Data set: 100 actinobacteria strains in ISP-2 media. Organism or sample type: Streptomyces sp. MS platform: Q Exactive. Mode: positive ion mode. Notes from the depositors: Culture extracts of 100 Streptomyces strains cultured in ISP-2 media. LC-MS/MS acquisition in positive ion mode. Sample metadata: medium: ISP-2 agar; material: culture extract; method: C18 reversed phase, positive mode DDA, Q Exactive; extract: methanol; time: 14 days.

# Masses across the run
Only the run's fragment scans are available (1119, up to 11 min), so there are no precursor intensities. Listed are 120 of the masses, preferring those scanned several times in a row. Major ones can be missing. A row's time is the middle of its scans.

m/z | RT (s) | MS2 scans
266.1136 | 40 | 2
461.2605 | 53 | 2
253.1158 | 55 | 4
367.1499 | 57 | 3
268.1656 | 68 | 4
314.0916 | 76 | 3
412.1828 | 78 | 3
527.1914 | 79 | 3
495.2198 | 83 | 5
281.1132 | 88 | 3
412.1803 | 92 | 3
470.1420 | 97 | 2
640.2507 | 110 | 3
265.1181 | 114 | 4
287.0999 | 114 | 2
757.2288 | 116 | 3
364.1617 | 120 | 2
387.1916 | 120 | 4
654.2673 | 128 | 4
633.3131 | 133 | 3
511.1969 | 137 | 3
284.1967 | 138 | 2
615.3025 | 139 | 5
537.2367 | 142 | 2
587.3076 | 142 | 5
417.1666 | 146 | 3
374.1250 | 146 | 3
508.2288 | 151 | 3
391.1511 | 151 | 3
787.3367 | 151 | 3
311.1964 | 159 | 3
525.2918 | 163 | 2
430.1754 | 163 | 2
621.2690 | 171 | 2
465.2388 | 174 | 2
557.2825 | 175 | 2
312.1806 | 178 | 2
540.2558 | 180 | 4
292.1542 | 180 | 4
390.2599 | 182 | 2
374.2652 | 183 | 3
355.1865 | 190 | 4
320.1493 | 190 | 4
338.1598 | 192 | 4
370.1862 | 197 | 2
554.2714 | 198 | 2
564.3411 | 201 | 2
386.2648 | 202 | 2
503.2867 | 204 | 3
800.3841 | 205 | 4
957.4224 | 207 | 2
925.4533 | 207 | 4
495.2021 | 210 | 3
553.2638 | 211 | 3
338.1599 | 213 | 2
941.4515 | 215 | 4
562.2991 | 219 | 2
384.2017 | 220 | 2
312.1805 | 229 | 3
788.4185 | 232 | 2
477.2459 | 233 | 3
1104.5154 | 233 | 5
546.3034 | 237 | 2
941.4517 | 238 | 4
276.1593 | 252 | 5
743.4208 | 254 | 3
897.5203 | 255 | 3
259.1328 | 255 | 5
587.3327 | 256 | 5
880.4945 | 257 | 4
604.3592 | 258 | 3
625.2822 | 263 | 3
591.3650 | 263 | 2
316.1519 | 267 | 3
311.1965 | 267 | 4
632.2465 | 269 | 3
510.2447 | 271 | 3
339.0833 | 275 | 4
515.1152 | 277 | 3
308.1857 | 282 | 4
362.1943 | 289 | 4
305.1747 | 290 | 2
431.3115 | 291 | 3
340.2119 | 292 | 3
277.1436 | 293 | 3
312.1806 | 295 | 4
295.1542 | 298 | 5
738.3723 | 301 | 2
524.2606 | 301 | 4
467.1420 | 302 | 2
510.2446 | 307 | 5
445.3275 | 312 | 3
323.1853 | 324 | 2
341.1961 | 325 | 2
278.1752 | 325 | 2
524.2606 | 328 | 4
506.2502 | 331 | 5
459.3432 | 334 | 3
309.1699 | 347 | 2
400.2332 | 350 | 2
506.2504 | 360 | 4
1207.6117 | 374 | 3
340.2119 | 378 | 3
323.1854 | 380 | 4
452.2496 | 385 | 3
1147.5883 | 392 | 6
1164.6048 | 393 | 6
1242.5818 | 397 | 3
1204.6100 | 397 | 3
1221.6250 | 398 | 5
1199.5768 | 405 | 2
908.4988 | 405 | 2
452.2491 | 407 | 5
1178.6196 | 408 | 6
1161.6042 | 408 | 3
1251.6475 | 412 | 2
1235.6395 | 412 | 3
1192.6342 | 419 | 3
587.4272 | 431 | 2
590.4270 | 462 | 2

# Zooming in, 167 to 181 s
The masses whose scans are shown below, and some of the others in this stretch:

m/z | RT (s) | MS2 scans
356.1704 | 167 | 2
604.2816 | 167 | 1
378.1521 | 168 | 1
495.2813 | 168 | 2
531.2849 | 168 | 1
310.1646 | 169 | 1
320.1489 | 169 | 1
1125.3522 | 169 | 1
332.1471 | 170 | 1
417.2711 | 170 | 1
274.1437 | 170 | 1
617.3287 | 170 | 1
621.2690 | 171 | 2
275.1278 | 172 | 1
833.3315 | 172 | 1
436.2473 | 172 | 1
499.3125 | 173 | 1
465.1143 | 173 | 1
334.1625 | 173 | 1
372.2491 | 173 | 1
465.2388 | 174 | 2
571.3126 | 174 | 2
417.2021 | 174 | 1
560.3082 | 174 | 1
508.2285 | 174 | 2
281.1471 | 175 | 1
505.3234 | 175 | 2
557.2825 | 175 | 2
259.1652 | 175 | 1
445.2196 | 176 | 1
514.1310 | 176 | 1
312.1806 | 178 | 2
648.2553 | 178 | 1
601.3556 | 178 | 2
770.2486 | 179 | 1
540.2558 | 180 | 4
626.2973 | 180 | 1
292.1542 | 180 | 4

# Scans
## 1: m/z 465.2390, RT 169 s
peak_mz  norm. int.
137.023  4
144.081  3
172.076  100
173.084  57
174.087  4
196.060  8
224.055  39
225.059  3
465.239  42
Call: Tentative composition C27H33N2O5+. (p = 0.57).
Assigned peaks: 137.023 = C7H5O3+; 172.076 = C11H10NO+; 173.084 = C11H11NO+•; 196.060 = C9H10NO4+; 224.055 = C10H10NO5+; 465.239 = C27H33N2O5+ (precursor)

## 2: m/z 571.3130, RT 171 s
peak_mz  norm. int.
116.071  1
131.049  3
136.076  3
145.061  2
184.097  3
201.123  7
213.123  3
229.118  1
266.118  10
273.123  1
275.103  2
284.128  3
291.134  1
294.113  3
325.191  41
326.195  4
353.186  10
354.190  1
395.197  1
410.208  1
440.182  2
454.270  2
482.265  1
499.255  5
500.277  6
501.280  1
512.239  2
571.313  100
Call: Low-mass fragments fit 145.061 C5H9N2O3+, 136.076 C8H10NO+.

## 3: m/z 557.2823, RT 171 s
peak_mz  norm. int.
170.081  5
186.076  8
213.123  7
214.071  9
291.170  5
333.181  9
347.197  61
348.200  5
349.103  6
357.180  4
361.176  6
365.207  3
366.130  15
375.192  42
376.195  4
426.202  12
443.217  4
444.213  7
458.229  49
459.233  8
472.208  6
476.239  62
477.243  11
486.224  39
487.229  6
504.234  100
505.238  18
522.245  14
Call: Neutral losses: H2O + NH3 to 522.245. Candidate ion formulas, none certain: C25H41N4O10+ 0.09.

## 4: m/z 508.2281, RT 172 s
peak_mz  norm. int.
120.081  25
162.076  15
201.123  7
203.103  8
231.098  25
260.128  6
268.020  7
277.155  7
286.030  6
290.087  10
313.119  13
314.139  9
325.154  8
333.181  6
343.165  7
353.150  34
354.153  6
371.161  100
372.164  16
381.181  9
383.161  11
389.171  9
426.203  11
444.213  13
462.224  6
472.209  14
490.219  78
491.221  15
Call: C24H34N3O9+; most likely C24H33N3O9 as [M+H]+. No structure assigned. (p = 0.83).
Assigned peaks: 120.081 = C8H10N+; 162.076 = C6H12NO4+; 201.123 = C9H17N2O3+; 203.103 = C8H15N2O4+; 231.098 = C9H15N2O5+; 260.128 = C15H18NO3+; 268.020 = C9H6N3O7+; 277.155 = C15H21N2O3+; 286.030 = C9H8N3O8+; 290.087 = C11H16NO8+; 313.119 = C17H17N2O4+ (loss of C7H17NO5); 314.139 = C18H20NO4+ (loss of C6H14N2O5); 325.154 = C19H21N2O3+ (loss of C5H13NO6); 333.181 = C18H25N2O4+ (loss of C6H9NO5); 343.165 = C19H23N2O4+ (loss of C5H11NO5); 371.161 = C20H23N2O5+ (loss of C4H11NO4); 381.181 = C22H25N2O4+; 383.161 = C21H23N2O5+; 389.171 = C20H25N2O6+ (loss of C4H9NO3); 426.203 = C23H28N3O5+; 444.213 = C23H30N3O6+ (loss of CH2O2 + H2O); 462.224 = C23H32N3O7+ (loss of CH2O2); 472.209 = C24H30N3O7+ (loss of 2 H2O); 490.219 = C24H32N3O8+ (loss of H2O)

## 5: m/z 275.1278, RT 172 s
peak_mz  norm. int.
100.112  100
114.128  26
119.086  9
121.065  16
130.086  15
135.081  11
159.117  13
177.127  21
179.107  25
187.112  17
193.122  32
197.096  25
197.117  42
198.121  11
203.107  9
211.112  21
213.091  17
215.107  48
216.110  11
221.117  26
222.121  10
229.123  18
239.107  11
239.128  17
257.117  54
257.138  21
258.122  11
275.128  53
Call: Tentative composition C16H19O4+. (p = 0.87).
Assigned peaks: 119.086 = C9H11+ (loss of C7H8O4); 121.065 = C8H9O+ (loss of C8H10O3); 135.081 = C9H11O+ (loss of C7H8O3); 159.117 = C12H15+ (loss of C4H4O4); 177.127 = C12H17O+ (loss of C4H2O3); 179.107 = C11H15O2+ (loss of C5H4O2); 187.112 = C13H15O+ (loss of C3H4O3); 193.122 = C12H17O2+ (loss of C4H2O2); 197.096 = C14H13O+ (loss of C2H6O3); 203.107 = C13H15O2+ (loss of C3H4O2); 211.112 = C15H15O+ (loss of CH2O2 + H2O); 213.091 = C14H13O2+ (loss of C2H6O2); 215.107 = C14H15O2+ (loss of C2H4O2); 221.117 = C13H17O3+ (loss of C3H2O); 229.123 = C15H17O2+ (loss of CH2O2); 239.107 = C16H15O2+ (loss of 2 H2O); 257.117 = C16H17O3+ (loss of H2O); 275.128 = C16H19O4+ (precursor)

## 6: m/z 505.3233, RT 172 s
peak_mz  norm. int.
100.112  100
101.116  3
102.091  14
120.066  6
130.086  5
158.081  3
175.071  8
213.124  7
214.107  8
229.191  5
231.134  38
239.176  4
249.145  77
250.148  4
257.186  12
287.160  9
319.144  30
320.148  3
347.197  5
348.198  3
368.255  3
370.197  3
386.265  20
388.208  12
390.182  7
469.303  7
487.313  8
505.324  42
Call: Low-mass fragments fit 120.066 C4H10NO3+, 102.091 C5H12NO+, 100.112 C6H14N+. Candidate ion formulas, none certain: C23H45N4O8+ 0.22.

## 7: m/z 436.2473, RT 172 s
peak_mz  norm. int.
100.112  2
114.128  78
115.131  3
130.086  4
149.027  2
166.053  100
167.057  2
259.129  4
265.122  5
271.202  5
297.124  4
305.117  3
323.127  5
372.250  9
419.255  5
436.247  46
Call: Low-mass fragments fit 114.128 C7H16N+. Candidate ion formulas, none certain: C19H38N3O6S+ 0.12.

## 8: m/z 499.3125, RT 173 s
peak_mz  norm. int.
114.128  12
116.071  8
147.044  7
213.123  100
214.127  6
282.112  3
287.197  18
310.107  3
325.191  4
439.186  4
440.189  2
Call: Low-mass fragments fit 116.071 C5H10NO2+, 114.128 C7H16N+.

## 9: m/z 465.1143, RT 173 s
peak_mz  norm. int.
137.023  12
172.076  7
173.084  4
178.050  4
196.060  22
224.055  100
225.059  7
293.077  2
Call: Tentatively 2,3-dihydroxy-N-benzoylserine dimer, O=C(NC(COC(=O)C(CO)NC(=O)c1cccc(O)c1O)C(=O)O)c1cccc(O)c1O (C20H20N2O11, [M+H]+). (p = 0.57).
Assigned peaks: 137.023 = C7H5O3+; 172.076 = C11H10NO+; 196.060 = C9H10NO4+; 224.055 = C10H10NO5+
Chance of each structure for C20H20N2O11 [M+H]+: 2,3-dihydroxy-N-benzoylserine dimer, O=C(NC(COC(=O)C(CO)NC(=O)c1cccc(O)c1O)C(=O)O)c1cccc(O)c1O 0.57; other 0.43

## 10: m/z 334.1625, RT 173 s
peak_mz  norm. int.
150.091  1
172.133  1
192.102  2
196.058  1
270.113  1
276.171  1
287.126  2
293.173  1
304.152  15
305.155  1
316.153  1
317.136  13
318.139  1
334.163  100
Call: Tentative composition C16H25NNaO5+. (p = 0.73).
Assigned peaks: 172.133 = C9H18NO2+ (loss of C7H7NaO3); 192.102 = C11H14NO2+ (loss of C5H11NaO3); 287.126 = C15H20NaO4+ (loss of CH5NO); 304.152 = C15H23NNaO4+ (loss of CH2O); 316.153 = C16H23NNaO4+ (loss of H2O); 317.136 = C16H22NaO5+ (loss of NH3); 334.163 = C16H25NNaO5+ (precursor)

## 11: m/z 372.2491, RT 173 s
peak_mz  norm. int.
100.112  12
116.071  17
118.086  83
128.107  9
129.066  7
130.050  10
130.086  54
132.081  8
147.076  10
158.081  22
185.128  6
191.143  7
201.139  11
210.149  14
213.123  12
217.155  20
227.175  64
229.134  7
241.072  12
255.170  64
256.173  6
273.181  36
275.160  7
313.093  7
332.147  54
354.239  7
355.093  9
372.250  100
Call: C18H34N3O5+; most likely C18H33N3O5 as [M+H]+. No structure assigned. (p = 0.94).
Assigned peaks: 100.112 = C6H14N+; 116.071 = C5H10NO2+; 118.086 = C5H12NO2+; 128.107 = C7H14NO+; 129.066 = C5H9N2O2+; 130.050 = C5H8NO3+; 130.086 = C6H12NO2+; 132.081 = C9H10N+; 147.076 = C5H11N2O3+; 158.081 = C7H12NO3+; 185.128 = C9H17N2O2+ (loss of C9H17NO3); 191.143 = C13H19O+ (loss of C5H15N3O4); 201.139 = C13H17N2+; 210.149 = C12H20NO2+ (loss of C6H14N2O3); 213.123 = C10H17N2O3+ (loss of C8H17NO2); 217.155 = C10H21N2O3+ (loss of C8H13NO2); 227.175 = C12H23N2O2+ (loss of C6H11NO3); 255.170 = C13H23N2O3+ (loss of C5H11NO2); 273.181 = C13H25N2O4+ (loss of C5H9NO); 275.160 = C12H23N2O5+ (loss of C6H11N); 354.239 = C18H32N3O4+ (loss of H2O); 372.250 = C18H34N3O5+ (precursor)

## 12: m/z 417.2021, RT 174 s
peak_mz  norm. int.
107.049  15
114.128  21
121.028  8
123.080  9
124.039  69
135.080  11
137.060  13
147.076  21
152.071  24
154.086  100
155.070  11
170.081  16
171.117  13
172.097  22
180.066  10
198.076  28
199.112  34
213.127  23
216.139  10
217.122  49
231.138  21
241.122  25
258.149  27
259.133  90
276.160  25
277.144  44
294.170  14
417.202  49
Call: Candidate ion formulas, none certain: C22H29N2O6+ 0.54. Top candidate: [M+H]+ of C22H28N2O6. Assuming C22H29N2O6+: peaks explained: 294.170 C16H24NO4+, 277.144 C16H21O4+, 276.160 C16H22NO3+, 259.133 C16H19O3+, 258.149 C16H20NO2+, 241.122 C16H17O2+, 231.138 C15H19O2+, 217.122 C14H17O2+, 216.139 C14H18NO+, 213.127 C15H17O+, 199.112 C14H15O+, 198.076 C9H12NO4+, 180.066 C9H10NO3+, 172.097 C8H14NO3+, 171.117 C13H15+, 170.081 C8H12NO3+, 155.070 C8H11O3+, 154.086 C8H12NO2+, 152.071 C8H10NO2+, 147.076 C5H11N2O3+, 137.060 C8H9O2+, 135.080 C9H11O+, 124.039 C6H6NO2+, 123.080 C8H11O+, 121.028 C7H5O2+, 114.128 C7H16N+, 107.049 C7H7O+.

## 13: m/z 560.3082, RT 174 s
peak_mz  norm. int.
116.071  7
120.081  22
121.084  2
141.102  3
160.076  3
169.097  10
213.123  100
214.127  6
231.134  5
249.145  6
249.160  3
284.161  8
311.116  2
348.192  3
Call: Tentative composition C28H42N5O7+. (p = 0.81).
Assigned peaks: 116.071 = C5H10NO2+; 120.081 = C8H10N+; 169.097 = C8H13N2O2+; 213.123 = C10H17N2O3+; 231.134 = C10H19N2O4+; 249.145 = C10H21N2O5+; 284.161 = C13H22N3O4+

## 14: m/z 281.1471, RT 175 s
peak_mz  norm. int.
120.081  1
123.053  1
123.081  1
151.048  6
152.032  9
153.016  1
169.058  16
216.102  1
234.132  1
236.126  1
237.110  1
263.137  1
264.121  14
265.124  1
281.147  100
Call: Ion formula C12H22N2NaO4+; adduct and structure open. (p = 1.00).
Assigned peaks: 120.081 = C8H10N+; 123.053 = C4H8N2NaO+ (loss of C8H14O3); 151.048 = C5H8N2NaO2+ (loss of C7H14O2); 152.032 = C5H7NNaO3+ (loss of C7H15NO); 169.058 = C5H10N2NaO3+ (loss of C7H12O); 236.126 = C11H19NNaO3+ (loss of CH3NO); 263.137 = C12H20N2NaO3+ (loss of H2O); 264.121 = C12H19NNaO4+ (loss of NH3); 281.147 = C12H22N2NaO4+ (precursor)

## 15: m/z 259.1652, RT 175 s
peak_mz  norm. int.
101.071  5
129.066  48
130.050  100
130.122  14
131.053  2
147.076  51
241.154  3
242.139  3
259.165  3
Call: [M+H]+ of C12H22N2O4; a weak lead is 4-methylhexanoylglutamine, CCC(C)CCC(=O)NC(CCC(N)=O)C(=O)O or something close to it. (p = 0.52).
Assigned peaks: 101.071 = C4H9N2O+ (loss of C8H14O3); 129.066 = C5H9N2O2+ (loss of C7H14O2); 130.050 = C5H8NO3+ (loss of C7H15NO); 130.122 = C7H16NO+ (loss of C5H7NO3); 147.076 = C5H11N2O3+ (loss of C7H12O); 259.165 = C12H23N2O4+ (precursor)

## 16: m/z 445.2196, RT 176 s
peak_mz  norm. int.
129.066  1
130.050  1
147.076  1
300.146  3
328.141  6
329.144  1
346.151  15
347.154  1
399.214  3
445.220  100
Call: Neutral losses: CH2O2 to 399.214. Low-mass fragments fit 147.076 C5H11N2O3+, 129.066 C5H9N2O2+. Candidate ion formulas, none certain: C20H33N2O9+ 0.38; C21H29N6O5+ 0.20.

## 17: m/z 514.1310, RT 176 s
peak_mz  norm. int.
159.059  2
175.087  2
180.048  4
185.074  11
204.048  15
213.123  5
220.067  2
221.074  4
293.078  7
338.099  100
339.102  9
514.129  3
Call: Neutral losses: C6H8O6 to 338.099. Candidate ion formulas, none certain: C21H28N3O8S2+ 0.10.

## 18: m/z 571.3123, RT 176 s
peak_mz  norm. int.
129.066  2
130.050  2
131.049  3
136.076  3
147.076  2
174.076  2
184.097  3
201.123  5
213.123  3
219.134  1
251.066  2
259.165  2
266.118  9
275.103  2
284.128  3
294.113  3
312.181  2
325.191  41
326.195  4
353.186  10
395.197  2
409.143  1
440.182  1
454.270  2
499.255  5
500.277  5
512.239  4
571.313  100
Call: Neutral losses: C3H9N to 512.239. Low-mass fragments fit 136.076 C8H10NO+, 130.050 C5H8NO3+, 129.066 C5H9N2O2+.

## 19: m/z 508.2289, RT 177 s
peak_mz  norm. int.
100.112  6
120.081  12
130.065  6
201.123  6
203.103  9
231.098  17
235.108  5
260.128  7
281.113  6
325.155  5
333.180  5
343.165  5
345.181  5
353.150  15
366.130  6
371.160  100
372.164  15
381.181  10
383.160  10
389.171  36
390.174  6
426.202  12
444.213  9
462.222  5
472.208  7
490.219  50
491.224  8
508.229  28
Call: C24H34N3O9+; most likely C24H33N3O9 as [M+H]+. No structure assigned. (p = 0.84).
Assigned peaks: 100.112 = C6H14N+; 120.081 = C8H10N+; 130.065 = C9H8N+; 201.123 = C9H17N2O3+; 203.103 = C8H15N2O4+; 231.098 = C9H15N2O5+; 235.108 = C12H15N2O3+; 260.128 = C15H18NO3+; 281.113 = C13H17N2O5+; 325.155 = C19H21N2O3+ (loss of C5H13NO6); 333.180 = C18H25N2O4+ (loss of C6H9NO5); 343.165 = C19H23N2O4+ (loss of C5H11NO5); 345.181 = C19H25N2O4+ (loss of C5H9NO5); 366.130 = C16H20N3O7+ (loss of C8H14O2); 371.160 = C20H23N2O5+ (loss of C4H11NO4); 381.181 = C22H25N2O4+; 383.160 = C21H23N2O5+; 389.171 = C20H25N2O6+ (loss of C4H9NO3); 426.202 = C23H28N3O5+; 444.213 = C23H30N3O6+ (loss of CH2O2 + H2O); 462.222 = C23H32N3O7+ (loss of CH2O2); 472.208 = C24H30N3O7+ (loss of 2 H2O); 490.219 = C24H32N3O8+ (loss of H2O); 508.229 = C24H34N3O9+ (precursor)

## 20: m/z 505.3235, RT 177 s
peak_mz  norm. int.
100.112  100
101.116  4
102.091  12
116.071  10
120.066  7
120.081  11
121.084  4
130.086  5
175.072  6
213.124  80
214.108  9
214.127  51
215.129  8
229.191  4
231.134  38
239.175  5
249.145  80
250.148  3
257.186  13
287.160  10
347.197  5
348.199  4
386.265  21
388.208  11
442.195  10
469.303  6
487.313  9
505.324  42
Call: Low-mass fragments fit 120.081 C8H10N+, 120.066 C4H10NO3+, 116.071 C5H10NO2+, 102.091 C5H12NO+, 100.112 C6H14N+.

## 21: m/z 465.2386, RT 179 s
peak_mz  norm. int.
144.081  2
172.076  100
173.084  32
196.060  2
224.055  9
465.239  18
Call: Tentative composition C27H33N2O5+. (p = 0.57).
Assigned peaks: 172.076 = C11H10NO+; 173.084 = C11H11NO+•; 224.055 = C10H10NO5+; 465.239 = C27H33N2O5+ (precursor)

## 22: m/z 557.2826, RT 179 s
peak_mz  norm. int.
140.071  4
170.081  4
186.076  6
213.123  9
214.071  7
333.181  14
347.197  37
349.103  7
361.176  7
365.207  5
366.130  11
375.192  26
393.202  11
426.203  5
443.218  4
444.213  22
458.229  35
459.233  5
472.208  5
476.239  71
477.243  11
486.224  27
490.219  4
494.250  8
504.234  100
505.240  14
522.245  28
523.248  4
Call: Neutral losses: H2O + NH3 to 522.245. Candidate ion formulas, none certain: C28H42N2NaO8+ 0.13.

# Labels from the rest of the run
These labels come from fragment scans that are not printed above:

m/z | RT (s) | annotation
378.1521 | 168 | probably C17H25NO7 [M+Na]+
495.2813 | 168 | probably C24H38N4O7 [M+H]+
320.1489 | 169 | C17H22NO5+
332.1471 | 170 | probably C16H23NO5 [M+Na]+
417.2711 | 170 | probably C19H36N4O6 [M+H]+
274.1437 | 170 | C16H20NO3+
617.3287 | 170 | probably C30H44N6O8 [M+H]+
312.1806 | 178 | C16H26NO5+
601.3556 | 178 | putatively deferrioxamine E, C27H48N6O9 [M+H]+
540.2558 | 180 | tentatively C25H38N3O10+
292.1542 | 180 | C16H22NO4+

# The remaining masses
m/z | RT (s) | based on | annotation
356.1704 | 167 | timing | probably [M+H]+ of the molecule that gives 378.1521 (C17H25NO7)
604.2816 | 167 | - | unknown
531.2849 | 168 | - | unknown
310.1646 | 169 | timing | probably [M+H]+ of the molecule that gives 332.1471 (C16H23NO5)
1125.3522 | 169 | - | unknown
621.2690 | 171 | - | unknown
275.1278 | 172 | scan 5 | tentatively C16H19O4+
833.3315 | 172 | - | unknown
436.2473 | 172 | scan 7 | unknown
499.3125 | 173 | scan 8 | unknown
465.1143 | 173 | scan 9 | tentatively 2,3-dihydroxy-N-benzoylserine dimer, C20H20N2O11 [M+H]+
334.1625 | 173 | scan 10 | tentatively C16H25NNaO5+
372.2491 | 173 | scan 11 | probably C18H33N3O5 [M+H]+
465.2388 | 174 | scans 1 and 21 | tentatively C27H33N2O5+
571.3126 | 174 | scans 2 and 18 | unknown
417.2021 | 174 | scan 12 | unknown
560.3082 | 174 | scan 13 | tentatively C28H42N5O7+
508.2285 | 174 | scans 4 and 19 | probably C24H33N3O9 [M+H]+
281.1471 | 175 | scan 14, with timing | probably [M+Na]+ of the molecule that gives 259.1652 (tentatively 4-methylhexanoylglutamine or an isomer)
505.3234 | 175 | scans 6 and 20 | unknown
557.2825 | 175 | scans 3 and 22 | unknown
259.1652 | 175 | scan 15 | tentatively 4-methylhexanoylglutamine or an isomer, C12H22N2O4 [M+H]+
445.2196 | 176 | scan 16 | unknown
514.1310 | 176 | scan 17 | unknown
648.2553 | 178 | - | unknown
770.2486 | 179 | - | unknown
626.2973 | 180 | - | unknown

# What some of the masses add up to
- At 168 s, 2 masses probably come from one molecule, C17H25NO7: 378.1521 [M+Na]+ and 356.1704 [M+H]+.
- At 170 s, 2 masses probably come from one molecule, C16H23NO5: 332.1471 [M+Na]+ and 310.1646 [M+H]+.
- At 175 s, 2 masses probably come from one molecule, tentatively 4-methylhexanoylglutamine or an isomer (C12H22N2O4): 259.1652 [M+H]+ and 281.1471 [M+Na]+.